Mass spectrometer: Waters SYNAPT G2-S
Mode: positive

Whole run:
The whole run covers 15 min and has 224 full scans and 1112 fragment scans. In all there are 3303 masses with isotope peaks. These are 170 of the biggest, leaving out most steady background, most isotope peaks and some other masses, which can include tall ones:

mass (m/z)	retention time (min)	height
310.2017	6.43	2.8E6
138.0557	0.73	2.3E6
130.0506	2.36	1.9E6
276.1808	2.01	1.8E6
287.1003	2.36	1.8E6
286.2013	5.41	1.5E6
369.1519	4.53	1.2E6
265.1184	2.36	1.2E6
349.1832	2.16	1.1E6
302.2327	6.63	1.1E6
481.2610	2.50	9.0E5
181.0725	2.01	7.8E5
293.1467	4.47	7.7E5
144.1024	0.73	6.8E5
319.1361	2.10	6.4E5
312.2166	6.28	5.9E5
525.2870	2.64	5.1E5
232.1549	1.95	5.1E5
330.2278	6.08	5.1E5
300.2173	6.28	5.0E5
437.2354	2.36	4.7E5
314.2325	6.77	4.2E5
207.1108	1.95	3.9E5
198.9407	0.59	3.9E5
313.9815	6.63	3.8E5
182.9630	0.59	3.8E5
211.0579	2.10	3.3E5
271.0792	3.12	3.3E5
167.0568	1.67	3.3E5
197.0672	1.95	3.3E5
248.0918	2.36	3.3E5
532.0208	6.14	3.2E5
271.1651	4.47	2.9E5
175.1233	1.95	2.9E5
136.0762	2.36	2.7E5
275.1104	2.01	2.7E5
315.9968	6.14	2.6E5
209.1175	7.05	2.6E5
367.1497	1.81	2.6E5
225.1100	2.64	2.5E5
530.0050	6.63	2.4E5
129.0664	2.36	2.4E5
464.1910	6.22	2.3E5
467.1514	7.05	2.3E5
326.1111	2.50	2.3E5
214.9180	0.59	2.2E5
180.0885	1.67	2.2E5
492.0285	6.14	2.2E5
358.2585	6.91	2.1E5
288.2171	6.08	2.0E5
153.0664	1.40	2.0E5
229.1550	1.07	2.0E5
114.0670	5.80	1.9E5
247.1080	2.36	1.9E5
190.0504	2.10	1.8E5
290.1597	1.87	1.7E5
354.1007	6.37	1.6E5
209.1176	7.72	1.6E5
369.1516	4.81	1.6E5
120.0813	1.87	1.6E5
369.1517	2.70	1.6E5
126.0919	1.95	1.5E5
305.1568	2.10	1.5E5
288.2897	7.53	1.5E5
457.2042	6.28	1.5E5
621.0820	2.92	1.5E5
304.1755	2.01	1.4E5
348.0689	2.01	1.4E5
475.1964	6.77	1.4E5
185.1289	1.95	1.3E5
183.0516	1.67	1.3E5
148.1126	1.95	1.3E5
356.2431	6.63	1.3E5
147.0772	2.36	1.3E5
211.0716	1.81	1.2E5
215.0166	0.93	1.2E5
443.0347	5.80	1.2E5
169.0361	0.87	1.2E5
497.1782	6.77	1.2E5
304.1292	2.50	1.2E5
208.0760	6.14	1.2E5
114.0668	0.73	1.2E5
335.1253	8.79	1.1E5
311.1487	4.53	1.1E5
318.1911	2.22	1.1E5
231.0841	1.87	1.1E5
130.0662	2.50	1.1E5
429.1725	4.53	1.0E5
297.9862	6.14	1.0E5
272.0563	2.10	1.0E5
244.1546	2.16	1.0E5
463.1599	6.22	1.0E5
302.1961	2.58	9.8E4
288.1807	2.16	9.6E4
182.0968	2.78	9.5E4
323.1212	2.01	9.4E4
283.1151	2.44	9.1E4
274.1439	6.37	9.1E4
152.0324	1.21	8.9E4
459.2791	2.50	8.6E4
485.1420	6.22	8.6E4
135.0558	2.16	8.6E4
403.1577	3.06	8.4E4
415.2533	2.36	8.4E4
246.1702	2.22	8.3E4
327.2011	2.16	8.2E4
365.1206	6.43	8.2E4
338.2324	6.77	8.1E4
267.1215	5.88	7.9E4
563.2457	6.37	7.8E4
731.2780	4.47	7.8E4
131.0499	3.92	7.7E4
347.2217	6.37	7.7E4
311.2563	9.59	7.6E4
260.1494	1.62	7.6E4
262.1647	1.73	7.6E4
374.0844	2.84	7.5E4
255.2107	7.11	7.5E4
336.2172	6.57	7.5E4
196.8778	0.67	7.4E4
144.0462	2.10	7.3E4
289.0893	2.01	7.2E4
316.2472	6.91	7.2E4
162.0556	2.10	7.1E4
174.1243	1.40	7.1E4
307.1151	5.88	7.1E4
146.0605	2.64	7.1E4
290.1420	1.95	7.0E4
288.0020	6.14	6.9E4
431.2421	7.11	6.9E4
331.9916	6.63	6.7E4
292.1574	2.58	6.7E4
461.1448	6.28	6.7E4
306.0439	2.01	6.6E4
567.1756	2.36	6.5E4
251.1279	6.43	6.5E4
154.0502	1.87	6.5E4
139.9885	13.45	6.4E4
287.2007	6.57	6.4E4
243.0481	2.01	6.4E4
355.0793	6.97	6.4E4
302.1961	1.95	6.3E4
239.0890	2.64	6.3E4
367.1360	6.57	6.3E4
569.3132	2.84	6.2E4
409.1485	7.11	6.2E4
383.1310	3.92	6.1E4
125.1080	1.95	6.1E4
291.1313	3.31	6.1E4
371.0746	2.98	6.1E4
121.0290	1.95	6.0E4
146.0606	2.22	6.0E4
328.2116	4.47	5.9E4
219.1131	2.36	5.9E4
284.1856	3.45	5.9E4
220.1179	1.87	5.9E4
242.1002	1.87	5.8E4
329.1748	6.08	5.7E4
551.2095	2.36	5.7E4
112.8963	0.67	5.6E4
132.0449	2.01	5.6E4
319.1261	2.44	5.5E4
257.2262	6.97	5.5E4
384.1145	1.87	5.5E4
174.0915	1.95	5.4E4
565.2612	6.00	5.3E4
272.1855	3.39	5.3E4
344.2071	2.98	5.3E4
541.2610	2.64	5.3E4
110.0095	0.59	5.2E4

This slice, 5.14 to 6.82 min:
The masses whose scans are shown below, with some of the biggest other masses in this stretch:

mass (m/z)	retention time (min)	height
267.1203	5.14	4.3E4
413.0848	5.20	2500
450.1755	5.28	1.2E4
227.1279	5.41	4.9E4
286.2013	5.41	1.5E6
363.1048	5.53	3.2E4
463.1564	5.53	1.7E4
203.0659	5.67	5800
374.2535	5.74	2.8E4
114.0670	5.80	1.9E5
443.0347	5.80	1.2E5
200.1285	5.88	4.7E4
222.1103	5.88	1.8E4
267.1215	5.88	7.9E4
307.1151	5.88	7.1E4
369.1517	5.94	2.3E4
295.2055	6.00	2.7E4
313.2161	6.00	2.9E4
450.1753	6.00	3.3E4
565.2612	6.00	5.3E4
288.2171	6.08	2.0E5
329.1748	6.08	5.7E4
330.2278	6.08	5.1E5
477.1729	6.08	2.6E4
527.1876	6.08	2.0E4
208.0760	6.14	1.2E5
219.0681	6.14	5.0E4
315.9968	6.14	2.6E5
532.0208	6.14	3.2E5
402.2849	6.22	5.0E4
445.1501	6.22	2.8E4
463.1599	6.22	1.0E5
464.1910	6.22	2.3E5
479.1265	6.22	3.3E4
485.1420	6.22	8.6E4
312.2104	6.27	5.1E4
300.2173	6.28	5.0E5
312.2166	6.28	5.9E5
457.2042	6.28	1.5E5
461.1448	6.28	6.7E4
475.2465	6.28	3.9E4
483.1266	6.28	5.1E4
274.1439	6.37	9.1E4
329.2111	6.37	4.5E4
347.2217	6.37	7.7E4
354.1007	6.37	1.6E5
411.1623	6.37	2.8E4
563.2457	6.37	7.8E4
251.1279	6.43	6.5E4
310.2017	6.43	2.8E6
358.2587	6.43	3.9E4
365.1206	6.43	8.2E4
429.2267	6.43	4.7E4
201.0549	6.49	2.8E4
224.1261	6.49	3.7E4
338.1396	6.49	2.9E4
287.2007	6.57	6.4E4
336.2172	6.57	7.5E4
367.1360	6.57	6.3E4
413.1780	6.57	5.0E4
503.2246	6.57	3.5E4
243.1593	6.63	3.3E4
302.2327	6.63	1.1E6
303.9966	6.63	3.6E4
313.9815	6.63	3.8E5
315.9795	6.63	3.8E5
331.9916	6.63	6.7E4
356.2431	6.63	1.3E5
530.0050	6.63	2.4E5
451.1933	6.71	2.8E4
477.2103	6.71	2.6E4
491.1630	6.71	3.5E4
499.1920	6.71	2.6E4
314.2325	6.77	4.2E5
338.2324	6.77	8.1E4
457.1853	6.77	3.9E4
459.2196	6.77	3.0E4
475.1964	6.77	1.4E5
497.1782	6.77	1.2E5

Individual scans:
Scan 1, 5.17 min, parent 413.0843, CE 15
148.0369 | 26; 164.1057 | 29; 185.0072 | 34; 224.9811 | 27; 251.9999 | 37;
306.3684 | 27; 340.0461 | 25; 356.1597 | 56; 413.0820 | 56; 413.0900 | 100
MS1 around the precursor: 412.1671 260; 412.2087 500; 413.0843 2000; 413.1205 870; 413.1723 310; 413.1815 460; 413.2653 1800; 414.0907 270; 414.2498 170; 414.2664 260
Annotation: No confident match or formula. The spectrum may be mixed.

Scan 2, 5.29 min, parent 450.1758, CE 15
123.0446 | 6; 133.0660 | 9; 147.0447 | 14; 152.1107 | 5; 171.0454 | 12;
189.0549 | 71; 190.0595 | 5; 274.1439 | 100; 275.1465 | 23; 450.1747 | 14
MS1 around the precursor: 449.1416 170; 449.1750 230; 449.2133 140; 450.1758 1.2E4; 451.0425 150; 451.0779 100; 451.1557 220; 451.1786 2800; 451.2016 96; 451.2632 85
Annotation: Ion C22H28NO9+, likely [M+H]+ of C22H27NO9; structure open. Estimated probability 0.96.
Peak formulas, by exact mass: 450.1747 = C22H28NO9+ precursor | 274.1439 = C16H20NO3+ | 189.0549 = C11H9O3+ | 171.0454 = C11H7O2+ | 147.0447 = C9H7O2+ | 133.0660 = C9H9O+ | 123.0446 = C7H7O2+
Chance of each structure for C22H27NO9 [M+H]+: O=C(O)C1OC(Oc2cc(C=CC=CC(=O)N3CCCCC3)ccc2O)C(O)C(O)C1O, p=17% | O=C(O)C1OC(Oc2ccc(C=CC=CC(=O)N3CCCCC3)cc2O)C(O)C(O)C1O (in silico), p=6% | not listed, p=77%

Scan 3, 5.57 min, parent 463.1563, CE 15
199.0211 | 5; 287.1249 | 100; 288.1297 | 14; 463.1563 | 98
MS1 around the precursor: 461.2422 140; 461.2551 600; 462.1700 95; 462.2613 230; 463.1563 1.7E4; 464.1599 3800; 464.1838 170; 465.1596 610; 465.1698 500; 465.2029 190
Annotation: Ion C21H28NaO10+, likely [M+Na]+ of C21H28O10; structure open. Estimated probability 0.95.
Peak formulas, by exact mass: 463.1563 = C21H28NaO10+ precursor | 287.1249 = C15H20NaO4+ | 199.0211 = C6H8NaO6+
Chance of each structure for C21H28O10 [M+Na]+: gamma-CEHC glucuronide, Cc1c(OC2OC(C(=O)O)C(O)C(O)C2O)cc2c(c1C)OC(C)(CCC(=O)O)CC2, p=44% | not listed, p=56%

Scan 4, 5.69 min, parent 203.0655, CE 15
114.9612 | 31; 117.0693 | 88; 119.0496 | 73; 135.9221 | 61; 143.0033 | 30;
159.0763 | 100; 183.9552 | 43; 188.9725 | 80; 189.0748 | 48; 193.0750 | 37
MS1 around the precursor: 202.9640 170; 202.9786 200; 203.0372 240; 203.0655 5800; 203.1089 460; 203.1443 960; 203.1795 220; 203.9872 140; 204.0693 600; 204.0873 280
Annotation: Precursor loses CO2 to 159.0763.

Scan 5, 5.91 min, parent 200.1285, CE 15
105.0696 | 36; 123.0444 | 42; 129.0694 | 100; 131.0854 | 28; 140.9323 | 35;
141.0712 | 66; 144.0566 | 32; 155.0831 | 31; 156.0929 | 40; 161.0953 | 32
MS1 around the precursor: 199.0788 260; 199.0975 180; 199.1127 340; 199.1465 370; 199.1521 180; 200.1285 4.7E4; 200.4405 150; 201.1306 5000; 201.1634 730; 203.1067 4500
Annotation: Best ion formula, uncertain: C10H18NO3+. Some main peaks are unassigned, so the spectrum may be mixed.

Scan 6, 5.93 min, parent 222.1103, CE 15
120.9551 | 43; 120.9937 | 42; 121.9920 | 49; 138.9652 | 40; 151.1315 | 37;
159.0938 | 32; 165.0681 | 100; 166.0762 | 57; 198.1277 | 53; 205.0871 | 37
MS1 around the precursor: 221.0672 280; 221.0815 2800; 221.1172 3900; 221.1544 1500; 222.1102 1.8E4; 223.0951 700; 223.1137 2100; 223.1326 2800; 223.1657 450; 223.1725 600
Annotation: Best ion formula, uncertain: C10H17NNaO3+. Another ion of the same compound would help confirm this. Some main peaks are unassigned, so the spectrum may be mixed.

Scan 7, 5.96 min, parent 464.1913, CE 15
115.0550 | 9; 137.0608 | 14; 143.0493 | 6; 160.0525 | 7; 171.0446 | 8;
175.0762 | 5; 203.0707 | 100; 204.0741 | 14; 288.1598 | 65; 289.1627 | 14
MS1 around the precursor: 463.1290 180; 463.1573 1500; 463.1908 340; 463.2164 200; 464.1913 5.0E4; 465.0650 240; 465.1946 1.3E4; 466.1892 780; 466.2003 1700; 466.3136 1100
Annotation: Ion C23H30NO9+, likely [M+H]+ of C23H29NO9; structure open. Estimated probability 0.95.
Peak formulas, by exact mass: 288.1598 = C17H22NO3+ | 203.0707 = C12H11O3+ | 175.0762 = C11H11O2+ | 171.0446 = C11H7O2+ | 143.0493 = C10H7O+ | 137.0608 = C8H9O2+ | 115.0550 = C9H7+
Chance of each structure for C23H29NO9 [M+H]+: COc1cc(C=CC=CC(=O)N2CCCCC2)ccc1OC1OC(C(=O)O)C(O)C(O)C1O (in silico), p=21% | COc1ccc(C=CC=CC(=O)N2CCCCC2)cc1OC1OC(C(=O)O)C(O)C(O)C1O (in silico), p=3% | not listed, p=76%

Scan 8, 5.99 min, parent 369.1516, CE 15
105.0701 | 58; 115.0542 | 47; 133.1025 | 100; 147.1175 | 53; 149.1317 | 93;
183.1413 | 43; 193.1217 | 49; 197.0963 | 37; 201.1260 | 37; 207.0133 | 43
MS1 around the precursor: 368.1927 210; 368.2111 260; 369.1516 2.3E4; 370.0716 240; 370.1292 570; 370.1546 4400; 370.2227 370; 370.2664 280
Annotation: Best ion formula, uncertain: C16H26NaO8+. This spectrum alone may not be enough to confirm it. Estimated probability 0.58.
Peak formulas, by exact mass: 207.0133 = C6H7O8+ | 197.0963 = C14H13O+ | 149.1317 = C11H17+ | 147.1175 = C11H15+ | 133.1025 = C10H13+ | 115.0542 = C9H7+ | 105.0701 = C8H9+

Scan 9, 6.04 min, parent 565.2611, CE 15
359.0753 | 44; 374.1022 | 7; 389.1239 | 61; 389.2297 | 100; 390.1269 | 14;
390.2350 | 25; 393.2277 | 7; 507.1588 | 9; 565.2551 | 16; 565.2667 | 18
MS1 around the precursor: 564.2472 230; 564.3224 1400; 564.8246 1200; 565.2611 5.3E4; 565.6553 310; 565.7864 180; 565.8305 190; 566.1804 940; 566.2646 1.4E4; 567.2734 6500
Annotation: Best ion formula, uncertain: C27H42NaO11+. This scan alone may not settle the call. Estimated probability 0.79.
Peak formulas, by exact mass: 565.2667 = C27H42NaO11+ precursor | 389.2297 = C21H34NaO5+ | 389.1239 = C18H22NaO8+

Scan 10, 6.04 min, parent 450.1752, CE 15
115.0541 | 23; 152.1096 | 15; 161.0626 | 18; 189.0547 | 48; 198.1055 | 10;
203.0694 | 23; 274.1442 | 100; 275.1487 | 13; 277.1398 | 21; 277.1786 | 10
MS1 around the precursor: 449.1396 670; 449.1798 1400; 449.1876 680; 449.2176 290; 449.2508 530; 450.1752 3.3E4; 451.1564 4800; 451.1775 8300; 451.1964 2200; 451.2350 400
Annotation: Best ion formula, uncertain: C22H28NO9+. Estimated probability 0.57.
Peak formulas, by exact mass: 277.1786 = C17H25O3+ | 274.1442 = C16H20NO3+ | 203.0694 = C12H11O3+ | 189.0547 = C11H9O3+ | 115.0541 = C9H7+
Chance of each structure for C22H27NO9 [M+H]+: O=C(O)C1OC(Oc2cc(C=CC=CC(=O)N3CCCCC3)ccc2O)C(O)C(O)C1O, p=9% | CN1CCC23C=CC(O)CC2Oc2c(OC4OC(C(=O)O)C(O)C(O)C4O)ccc(c23)C1, p=3% | not listed, p=88%

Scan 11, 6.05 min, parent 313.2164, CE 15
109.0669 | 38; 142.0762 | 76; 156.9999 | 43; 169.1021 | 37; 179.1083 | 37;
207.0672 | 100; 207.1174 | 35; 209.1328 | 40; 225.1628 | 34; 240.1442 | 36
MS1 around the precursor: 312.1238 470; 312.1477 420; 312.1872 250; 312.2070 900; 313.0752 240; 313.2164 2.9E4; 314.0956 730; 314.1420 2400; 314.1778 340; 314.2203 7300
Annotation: Best ion formula, uncertain: C21H29O2+. Some main peaks are unassigned, so the spectrum may be mixed.

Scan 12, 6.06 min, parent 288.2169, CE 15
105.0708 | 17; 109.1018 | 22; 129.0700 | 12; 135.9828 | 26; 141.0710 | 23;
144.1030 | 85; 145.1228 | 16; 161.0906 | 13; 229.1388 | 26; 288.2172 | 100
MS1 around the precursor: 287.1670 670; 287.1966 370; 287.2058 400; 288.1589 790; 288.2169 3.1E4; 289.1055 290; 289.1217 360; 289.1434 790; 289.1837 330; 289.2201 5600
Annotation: Best ion formula, uncertain: C15H30NO4+. Estimated probability 0.66.
Peak formulas, by exact mass: 288.2172 = C15H30NO4+ precursor | 145.1228 = C8H17O2+ | 144.1030 = C7H14NO2+ | 141.0710 = C11H9+ | 129.0700 = C10H9+ | 109.1018 = C8H13+ | 105.0708 = C8H9+

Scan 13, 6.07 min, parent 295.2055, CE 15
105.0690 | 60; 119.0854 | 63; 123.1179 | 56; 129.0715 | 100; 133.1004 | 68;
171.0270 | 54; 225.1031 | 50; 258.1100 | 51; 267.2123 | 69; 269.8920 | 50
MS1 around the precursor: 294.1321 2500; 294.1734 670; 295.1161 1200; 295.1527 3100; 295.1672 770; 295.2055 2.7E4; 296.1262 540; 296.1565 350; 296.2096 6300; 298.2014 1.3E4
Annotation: Best ion formula, uncertain: C21H27O+. Some main peaks are unassigned, so the spectrum may be mixed.

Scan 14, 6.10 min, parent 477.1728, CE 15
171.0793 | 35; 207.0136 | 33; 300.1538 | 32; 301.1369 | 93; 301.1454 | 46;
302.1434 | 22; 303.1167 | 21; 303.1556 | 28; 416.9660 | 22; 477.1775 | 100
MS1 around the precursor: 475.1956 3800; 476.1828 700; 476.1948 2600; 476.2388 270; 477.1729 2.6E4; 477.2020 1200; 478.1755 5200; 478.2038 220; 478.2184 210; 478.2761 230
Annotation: Best ion formula, uncertain: C22H30NaO10+. This scan alone may not settle the call.

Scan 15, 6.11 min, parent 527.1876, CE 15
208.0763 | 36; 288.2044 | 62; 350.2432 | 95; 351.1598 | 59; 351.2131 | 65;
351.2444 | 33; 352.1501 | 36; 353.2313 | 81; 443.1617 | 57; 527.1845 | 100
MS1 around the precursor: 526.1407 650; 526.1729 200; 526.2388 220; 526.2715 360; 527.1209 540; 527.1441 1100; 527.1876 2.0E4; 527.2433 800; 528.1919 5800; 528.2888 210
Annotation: Best ion formula, uncertain: C26H32NaO10+. This scan alone may not settle the call.

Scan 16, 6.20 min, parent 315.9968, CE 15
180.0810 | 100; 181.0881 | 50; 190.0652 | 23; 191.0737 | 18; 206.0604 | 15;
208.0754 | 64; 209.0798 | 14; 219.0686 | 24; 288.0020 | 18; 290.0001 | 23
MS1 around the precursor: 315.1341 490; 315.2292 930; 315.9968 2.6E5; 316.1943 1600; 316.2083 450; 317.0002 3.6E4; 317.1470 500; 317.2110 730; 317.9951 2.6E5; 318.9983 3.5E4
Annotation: Best ion formula, uncertain: C15H11BrNO2+. Estimated probability 0.85.
Peak formulas, by exact mass: 288.0020 = C14H11BrNO+ (CO lost) | 208.0754 = C14H10NO+ | 206.0604 = C14H8NO+ | 190.0652 = C14H8N+ | 180.0810 = C13H10N+
Chance of each structure: Bromfenac, Nc1c(CC(=O)O)cccc1C(=O)c1ccc(Br)cc1 as [M+H-H2O]+, p=24% | 5-bromo-3-[(4-hydroxyphenyl)methylidene]-1H-indol-2-one, O=C1Nc2ccc(Br)cc2C1=Cc1ccc(O)cc1 as [M+H]+, p=4% | not listed, p=72%

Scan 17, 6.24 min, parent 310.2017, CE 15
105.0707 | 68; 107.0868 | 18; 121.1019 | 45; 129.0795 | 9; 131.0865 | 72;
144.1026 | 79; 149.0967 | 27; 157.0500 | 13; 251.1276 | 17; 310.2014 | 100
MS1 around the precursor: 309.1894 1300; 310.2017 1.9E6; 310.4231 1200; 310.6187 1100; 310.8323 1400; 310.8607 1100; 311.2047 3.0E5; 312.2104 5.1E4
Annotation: A weak lead: CAR 10:3, C17H27NO4, [M+H]+. Estimated probability 0.56.
Peak formulas, by exact mass: 310.2014 = C17H28NO4+ precursor | 251.1276 = C14H19O4+ (C3H9N lost) | 157.0500 = C7H9O4+ | 149.0967 = C10H13O+ | 144.1026 = C7H14NO2+ | 131.0865 = C10H11+ | 121.1019 = C9H13+ | 107.0868 = C8H11+ | 105.0707 = C8H9+

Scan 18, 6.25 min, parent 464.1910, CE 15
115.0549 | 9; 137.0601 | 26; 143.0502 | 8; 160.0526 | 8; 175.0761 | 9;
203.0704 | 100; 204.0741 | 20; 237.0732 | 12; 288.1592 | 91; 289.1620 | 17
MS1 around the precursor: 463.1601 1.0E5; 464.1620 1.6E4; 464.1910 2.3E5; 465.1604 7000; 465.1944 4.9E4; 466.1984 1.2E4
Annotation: Ion C23H30NO9+, likely [M+H]+ of C23H29NO9; structure open. Estimated probability 0.95.
Peak formulas, by exact mass: 288.1592 = C17H22NO3+ | 203.0704 = C12H11O3+ | 175.0761 = C11H11O2+ | 143.0502 = C10H7O+ | 137.0601 = C8H9O2+ | 115.0549 = C9H7+
Chance of each structure for C23H29NO9 [M+H]+: COc1cc(C=CC=CC(=O)N2CCCCC2)ccc1OC1OC(C(=O)O)C(O)C(O)C1O (in silico), p=21% | COc1ccc(C=CC=CC(=O)N2CCCCC2)cc1OC1OC(C(=O)O)C(O)C(O)C1O (in silico), p=3% | not listed, p=76%

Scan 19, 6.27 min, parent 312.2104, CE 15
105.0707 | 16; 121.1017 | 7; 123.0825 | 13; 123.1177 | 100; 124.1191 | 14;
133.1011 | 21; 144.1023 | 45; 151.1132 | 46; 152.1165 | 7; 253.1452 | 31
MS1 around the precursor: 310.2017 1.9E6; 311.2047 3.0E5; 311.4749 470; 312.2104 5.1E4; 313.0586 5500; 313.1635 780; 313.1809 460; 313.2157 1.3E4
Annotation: Small ions: 151.1132 C10H15O+, 133.1011 C10H13+, 123.1177 C9H15+, 121.1017 C9H13+, 105.0707 C8H9+.

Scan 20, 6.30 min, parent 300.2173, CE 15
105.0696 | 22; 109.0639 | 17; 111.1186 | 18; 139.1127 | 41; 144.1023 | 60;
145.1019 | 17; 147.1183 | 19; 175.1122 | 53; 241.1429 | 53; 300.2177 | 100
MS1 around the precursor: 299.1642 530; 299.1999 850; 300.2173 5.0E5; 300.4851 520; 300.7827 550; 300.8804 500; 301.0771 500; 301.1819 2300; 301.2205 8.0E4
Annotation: Best ion formula, uncertain: C16H30NO4+. This scan alone may not settle the call. Estimated probability 0.82.
Peak formulas, by exact mass: 300.2177 = C16H30NO4+ precursor | 241.1429 = C13H21O4+ (C3H9N lost) | 147.1183 = C11H15+ | 145.1019 = C11H13+ | 144.1023 = C7H14NO2+ | 139.1127 = C9H15O+ | 109.0639 = C7H9O+ | 105.0696 = C8H9+

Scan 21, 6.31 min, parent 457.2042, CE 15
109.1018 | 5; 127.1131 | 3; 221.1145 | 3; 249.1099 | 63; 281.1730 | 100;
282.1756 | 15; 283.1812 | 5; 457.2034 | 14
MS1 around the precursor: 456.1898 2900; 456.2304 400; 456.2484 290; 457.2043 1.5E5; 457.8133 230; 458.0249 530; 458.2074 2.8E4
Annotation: Likely metal adduct ion. Estimated probability 0.64.

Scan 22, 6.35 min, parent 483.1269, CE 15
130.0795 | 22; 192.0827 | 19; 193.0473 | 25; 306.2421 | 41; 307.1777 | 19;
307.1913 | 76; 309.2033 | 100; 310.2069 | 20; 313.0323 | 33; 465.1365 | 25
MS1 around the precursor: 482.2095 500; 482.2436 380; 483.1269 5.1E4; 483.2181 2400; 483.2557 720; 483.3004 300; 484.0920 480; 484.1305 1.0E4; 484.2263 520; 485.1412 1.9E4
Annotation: Unassigned.

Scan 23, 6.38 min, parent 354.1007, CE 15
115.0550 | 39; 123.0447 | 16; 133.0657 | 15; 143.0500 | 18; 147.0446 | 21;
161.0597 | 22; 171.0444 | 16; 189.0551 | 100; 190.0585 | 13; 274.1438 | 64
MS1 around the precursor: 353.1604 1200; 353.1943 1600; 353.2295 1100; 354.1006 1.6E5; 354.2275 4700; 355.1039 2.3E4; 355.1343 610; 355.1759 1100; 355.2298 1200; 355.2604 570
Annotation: Ion C16H20NO6S+, likely [M+H]+ of C16H19NO6S; structure open. Estimated probability 0.98.
Peak formulas, by exact mass: 274.1438 = C16H20NO3+ (SO3 lost) | 189.0551 = C11H9O3+ | 171.0444 = C11H7O2+ | 161.0597 = C10H9O2+ | 147.0446 = C9H7O2+ | 143.0500 = C10H7O+ | 133.0657 = C9H9O+ | 123.0447 = C7H7O2+ | 115.0550 = C9H7+
Chance of each structure for C16H19NO6S [M+H]+: O=C(C=CC=Cc1ccc(O)c(OS(=O)(=O)O)c1)N1CCCCC1 (in silico), p=8% | O=C(C=CC=Cc1ccc(OS(=O)(=O)O)c(O)c1)N1CCCCC1 (in silico), p=7% | not listed, p=85%

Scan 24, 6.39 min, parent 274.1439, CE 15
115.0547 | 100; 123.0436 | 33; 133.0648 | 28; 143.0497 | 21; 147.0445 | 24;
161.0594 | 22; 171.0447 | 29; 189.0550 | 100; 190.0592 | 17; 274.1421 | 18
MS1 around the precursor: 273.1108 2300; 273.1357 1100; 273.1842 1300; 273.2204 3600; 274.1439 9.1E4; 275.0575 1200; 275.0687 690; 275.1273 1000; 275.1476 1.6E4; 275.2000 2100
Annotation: Comes out with scan 23, which has this ion among its fragments, so it may be a piece formed before the scan. Going by this scan only: The ion is C16H20NO3+. Estimated probability 1.00.
Peak formulas, by exact mass: 274.1421 = C16H20NO3+ precursor | 189.0550 = C11H9O3+ (C5H11N lost) | 171.0447 = C11H7O2+ | 161.0594 = C10H9O2+ | 147.0445 = C9H7O2+ | 143.0497 = C10H7O+ | 133.0648 = C9H9O+ | 123.0436 = C7H7O2+ | 115.0547 = C9H7+

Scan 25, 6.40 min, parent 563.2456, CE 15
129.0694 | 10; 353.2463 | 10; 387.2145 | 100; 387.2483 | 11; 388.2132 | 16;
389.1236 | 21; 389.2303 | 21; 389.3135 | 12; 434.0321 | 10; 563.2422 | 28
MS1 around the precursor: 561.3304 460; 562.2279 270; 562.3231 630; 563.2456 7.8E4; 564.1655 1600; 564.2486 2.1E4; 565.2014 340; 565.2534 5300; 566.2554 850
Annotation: Ion C27H40NaO11+, likely [M+Na]+ of C27H40O11; structure open. This scan alone may not settle the call. Estimated probability 0.92.
Peak formulas, by exact mass: 563.2422 = C27H40NaO11+ precursor | 389.1236 = C18H22NaO8+ | 387.2483 = C22H36NaO4+ | 387.2145 = C21H32NaO5+ | 129.0694 = C10H9+
Chance of each structure for C27H40O11 [M+Na]+: Tetrahydroaldosterone-3-glucuronide, CC12CCC(OC3OC(C(=O)O)C(O)C(O)C3O)CC1CCC1C2C2CC3(C(O)O2)C(C(=O)CO)CCC13, p=15% | CC12CCC(O)CC1CCC1C2C(=O)CC2(C)C1CCC2(O)C(=O)COC1OC(C(=O)O)C(O)C(O)C1O, p=11% | not listed, p=74%

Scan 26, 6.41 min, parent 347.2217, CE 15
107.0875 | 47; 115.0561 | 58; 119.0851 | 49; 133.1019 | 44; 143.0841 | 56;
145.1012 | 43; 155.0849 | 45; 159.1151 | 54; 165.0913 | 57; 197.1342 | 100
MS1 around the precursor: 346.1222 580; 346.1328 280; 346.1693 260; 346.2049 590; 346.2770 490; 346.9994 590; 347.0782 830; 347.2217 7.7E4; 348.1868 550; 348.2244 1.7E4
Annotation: The ion is C21H31O4+. Some main peaks are unassigned, so the spectrum may be mixed.

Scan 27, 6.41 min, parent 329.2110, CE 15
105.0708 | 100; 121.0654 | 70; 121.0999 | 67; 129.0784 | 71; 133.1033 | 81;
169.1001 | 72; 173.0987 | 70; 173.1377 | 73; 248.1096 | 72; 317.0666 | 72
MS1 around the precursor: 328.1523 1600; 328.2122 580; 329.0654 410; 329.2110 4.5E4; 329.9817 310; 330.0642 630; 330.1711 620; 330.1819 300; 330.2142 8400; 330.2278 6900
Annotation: Best ion formula, uncertain: C21H29O3+. Some main peaks are unassigned, so the spectrum may be mixed.

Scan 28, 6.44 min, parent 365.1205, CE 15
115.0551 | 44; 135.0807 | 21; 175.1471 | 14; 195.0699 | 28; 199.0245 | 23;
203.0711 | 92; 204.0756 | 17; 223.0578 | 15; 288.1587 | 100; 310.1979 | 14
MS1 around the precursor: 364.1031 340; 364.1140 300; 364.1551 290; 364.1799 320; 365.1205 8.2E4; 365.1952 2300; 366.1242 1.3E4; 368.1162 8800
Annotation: Small ions: 115.0551 C9H7+.

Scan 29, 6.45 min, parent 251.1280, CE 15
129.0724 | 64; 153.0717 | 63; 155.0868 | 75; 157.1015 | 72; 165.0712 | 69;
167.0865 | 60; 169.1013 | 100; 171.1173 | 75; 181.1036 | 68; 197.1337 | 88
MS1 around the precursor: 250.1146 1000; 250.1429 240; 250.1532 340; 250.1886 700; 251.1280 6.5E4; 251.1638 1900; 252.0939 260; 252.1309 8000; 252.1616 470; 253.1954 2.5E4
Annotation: This mass peaks at the same time as that of scan 17, whose fragments include this mass, so it may be a piece formed before the scan. From this scan alone: Best ion formula, uncertain: C14H19O4+. This scan alone may not settle the call. Estimated probability 0.86.
Peak formulas, by exact mass: 171.1173 = C13H15+ (CH4O4 lost) | 169.1013 = C13H13+ | 167.0865 = C13H11+ | 165.0712 = C13H9+ | 157.1015 = C12H13+ (C2H6O4 lost) | 155.0868 = C12H11+

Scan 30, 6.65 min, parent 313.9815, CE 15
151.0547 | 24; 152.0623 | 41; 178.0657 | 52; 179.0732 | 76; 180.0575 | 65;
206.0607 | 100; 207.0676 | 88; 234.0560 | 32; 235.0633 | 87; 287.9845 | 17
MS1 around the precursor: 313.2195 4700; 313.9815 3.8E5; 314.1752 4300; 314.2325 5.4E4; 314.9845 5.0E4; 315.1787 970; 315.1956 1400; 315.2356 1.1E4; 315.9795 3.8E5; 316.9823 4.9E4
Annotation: Ranked ion formulas (unconfirmed): C15H9BrNO2+, score 0.63. Top candidate: [M+H]+ of C15H8BrNO2. Under C15H9BrNO2+: fragment formulas: 234.0560 C15H8NO2+, 206.0607 C14H8NO+, 178.0657 C13H8N+, 151.0547 C12H7+.

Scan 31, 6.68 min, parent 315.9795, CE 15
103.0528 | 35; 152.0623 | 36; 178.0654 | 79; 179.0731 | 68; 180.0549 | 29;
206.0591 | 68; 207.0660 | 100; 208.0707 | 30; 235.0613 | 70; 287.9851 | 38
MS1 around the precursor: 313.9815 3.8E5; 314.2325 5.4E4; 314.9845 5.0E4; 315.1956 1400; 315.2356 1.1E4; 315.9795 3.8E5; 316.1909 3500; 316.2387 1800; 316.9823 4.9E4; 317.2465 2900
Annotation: Precursor loses CO to 287.9851.

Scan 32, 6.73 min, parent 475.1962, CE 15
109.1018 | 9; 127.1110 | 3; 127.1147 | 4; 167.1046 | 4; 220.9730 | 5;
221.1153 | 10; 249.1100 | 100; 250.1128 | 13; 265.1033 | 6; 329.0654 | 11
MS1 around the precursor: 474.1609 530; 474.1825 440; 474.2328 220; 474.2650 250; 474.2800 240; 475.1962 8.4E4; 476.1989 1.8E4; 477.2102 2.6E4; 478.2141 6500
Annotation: Best ion formula, uncertain: C20H36NaO9S+. Estimated probability 0.76.
Peak formulas, by exact mass: 329.0654 = C12H18NaO7S+ | 265.1033 = C12H18NaO5+ | 249.1100 = C12H18NaO4+ | 221.1153 = C11H18NaO3+ | 220.9730 = C4H6NaO7S+ | 167.1046 = C8H16NaO2+ | 109.1018 = C8H13+

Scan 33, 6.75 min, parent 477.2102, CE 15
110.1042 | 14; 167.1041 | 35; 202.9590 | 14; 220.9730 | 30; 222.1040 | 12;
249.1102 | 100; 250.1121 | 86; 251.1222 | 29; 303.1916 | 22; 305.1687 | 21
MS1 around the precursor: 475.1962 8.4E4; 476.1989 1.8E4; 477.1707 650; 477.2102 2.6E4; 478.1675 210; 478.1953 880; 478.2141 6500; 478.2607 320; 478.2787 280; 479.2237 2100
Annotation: Unknown.

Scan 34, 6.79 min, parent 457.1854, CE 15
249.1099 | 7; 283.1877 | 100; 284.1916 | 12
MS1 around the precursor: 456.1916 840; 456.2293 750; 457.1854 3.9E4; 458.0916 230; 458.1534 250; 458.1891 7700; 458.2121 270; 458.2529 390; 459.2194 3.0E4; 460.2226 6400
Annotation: Best ion formula, uncertain: C20H34NaO8S+. Another ion of the same compound would help confirm this. Estimated probability 0.73.
Peak formulas, by exact mass: 283.1877 = C14H28NaO4+ | 249.1099 = C12H18NaO4+

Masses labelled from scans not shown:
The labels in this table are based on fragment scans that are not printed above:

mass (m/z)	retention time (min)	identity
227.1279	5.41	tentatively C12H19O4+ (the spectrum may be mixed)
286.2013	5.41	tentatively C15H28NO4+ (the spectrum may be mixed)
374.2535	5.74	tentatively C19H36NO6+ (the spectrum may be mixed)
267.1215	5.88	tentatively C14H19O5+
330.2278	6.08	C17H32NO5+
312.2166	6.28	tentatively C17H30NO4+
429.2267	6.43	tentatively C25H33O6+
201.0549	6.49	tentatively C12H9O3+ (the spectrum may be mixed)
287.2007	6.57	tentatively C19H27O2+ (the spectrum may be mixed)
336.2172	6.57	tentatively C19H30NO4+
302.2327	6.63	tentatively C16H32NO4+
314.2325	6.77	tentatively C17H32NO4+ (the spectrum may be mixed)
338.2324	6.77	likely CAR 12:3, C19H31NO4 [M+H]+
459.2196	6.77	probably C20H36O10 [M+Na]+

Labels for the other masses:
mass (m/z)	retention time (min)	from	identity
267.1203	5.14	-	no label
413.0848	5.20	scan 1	no label
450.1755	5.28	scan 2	probably C22H27NO9 [M+H]+
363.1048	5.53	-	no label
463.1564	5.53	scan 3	probably C21H28O10 [M+Na]+
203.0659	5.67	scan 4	no label
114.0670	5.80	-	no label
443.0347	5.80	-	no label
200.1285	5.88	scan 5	tentatively C10H18NO3+ (the spectrum may be mixed)
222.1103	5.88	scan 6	tentatively C10H17NNaO3+ (the spectrum may be mixed)
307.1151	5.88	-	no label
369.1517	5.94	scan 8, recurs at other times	tentatively C16H26NaO8+ (perhaps background, or a peak's tail)
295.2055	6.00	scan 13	tentatively C21H27O+ (the spectrum may be mixed)
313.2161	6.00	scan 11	tentatively C21H29O2+ (the spectrum may be mixed)
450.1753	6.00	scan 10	tentatively C22H28NO9+
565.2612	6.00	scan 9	tentatively C27H42NaO11+
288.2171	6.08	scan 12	tentatively C15H30NO4+
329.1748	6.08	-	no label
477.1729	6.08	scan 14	tentatively C22H30NaO10+
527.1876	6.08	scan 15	tentatively C26H32NaO10+
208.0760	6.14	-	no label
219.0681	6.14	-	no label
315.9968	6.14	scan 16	tentatively C15H11BrNO2+
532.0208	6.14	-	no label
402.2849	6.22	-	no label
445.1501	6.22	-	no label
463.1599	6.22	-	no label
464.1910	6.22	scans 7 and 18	probably C23H29NO9 [M+H]+
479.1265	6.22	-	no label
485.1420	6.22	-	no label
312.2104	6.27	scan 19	no label
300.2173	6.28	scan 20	tentatively C16H30NO4+
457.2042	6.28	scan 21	probably a metal adduct ion
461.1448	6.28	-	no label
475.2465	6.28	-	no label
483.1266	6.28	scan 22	no label
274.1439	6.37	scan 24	C16H20NO3+
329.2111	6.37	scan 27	tentatively C21H29O3+ (the spectrum may be mixed)
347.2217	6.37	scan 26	probably C21H31O4+ (the spectrum may be mixed)
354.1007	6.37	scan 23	probably C16H19NO6S [M+H]+
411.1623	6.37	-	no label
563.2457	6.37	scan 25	probably C27H40O11 [M+Na]+
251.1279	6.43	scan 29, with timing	C14H19O4+, probably an in-source fragment of the molecule that gives 310.2017 (tentatively CAR 10:3)
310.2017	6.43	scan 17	tentatively CAR 10:3, C17H27NO4 [M+H]+
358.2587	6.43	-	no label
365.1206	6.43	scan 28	no label
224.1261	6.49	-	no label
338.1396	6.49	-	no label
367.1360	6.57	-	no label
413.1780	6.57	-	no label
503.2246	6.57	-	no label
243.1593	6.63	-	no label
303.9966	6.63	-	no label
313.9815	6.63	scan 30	no label
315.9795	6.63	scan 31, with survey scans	probably an isotope peak of 313.9815
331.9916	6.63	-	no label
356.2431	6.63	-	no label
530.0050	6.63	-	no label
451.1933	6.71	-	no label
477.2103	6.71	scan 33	no label
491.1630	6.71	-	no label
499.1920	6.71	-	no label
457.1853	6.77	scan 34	tentatively C20H34NaO8S+
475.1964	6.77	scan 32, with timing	tentatively C20H36NaO9S+, though it may just be [M+K]+ of the molecule that gives 459.2196 (C20H36O10)
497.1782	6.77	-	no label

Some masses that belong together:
- At 6.43 min, 2 masses probably come from one molecule, tentatively CAR 10:3 (C17H27NO4): 310.2017 [M+H]+ and 251.1279 fragment.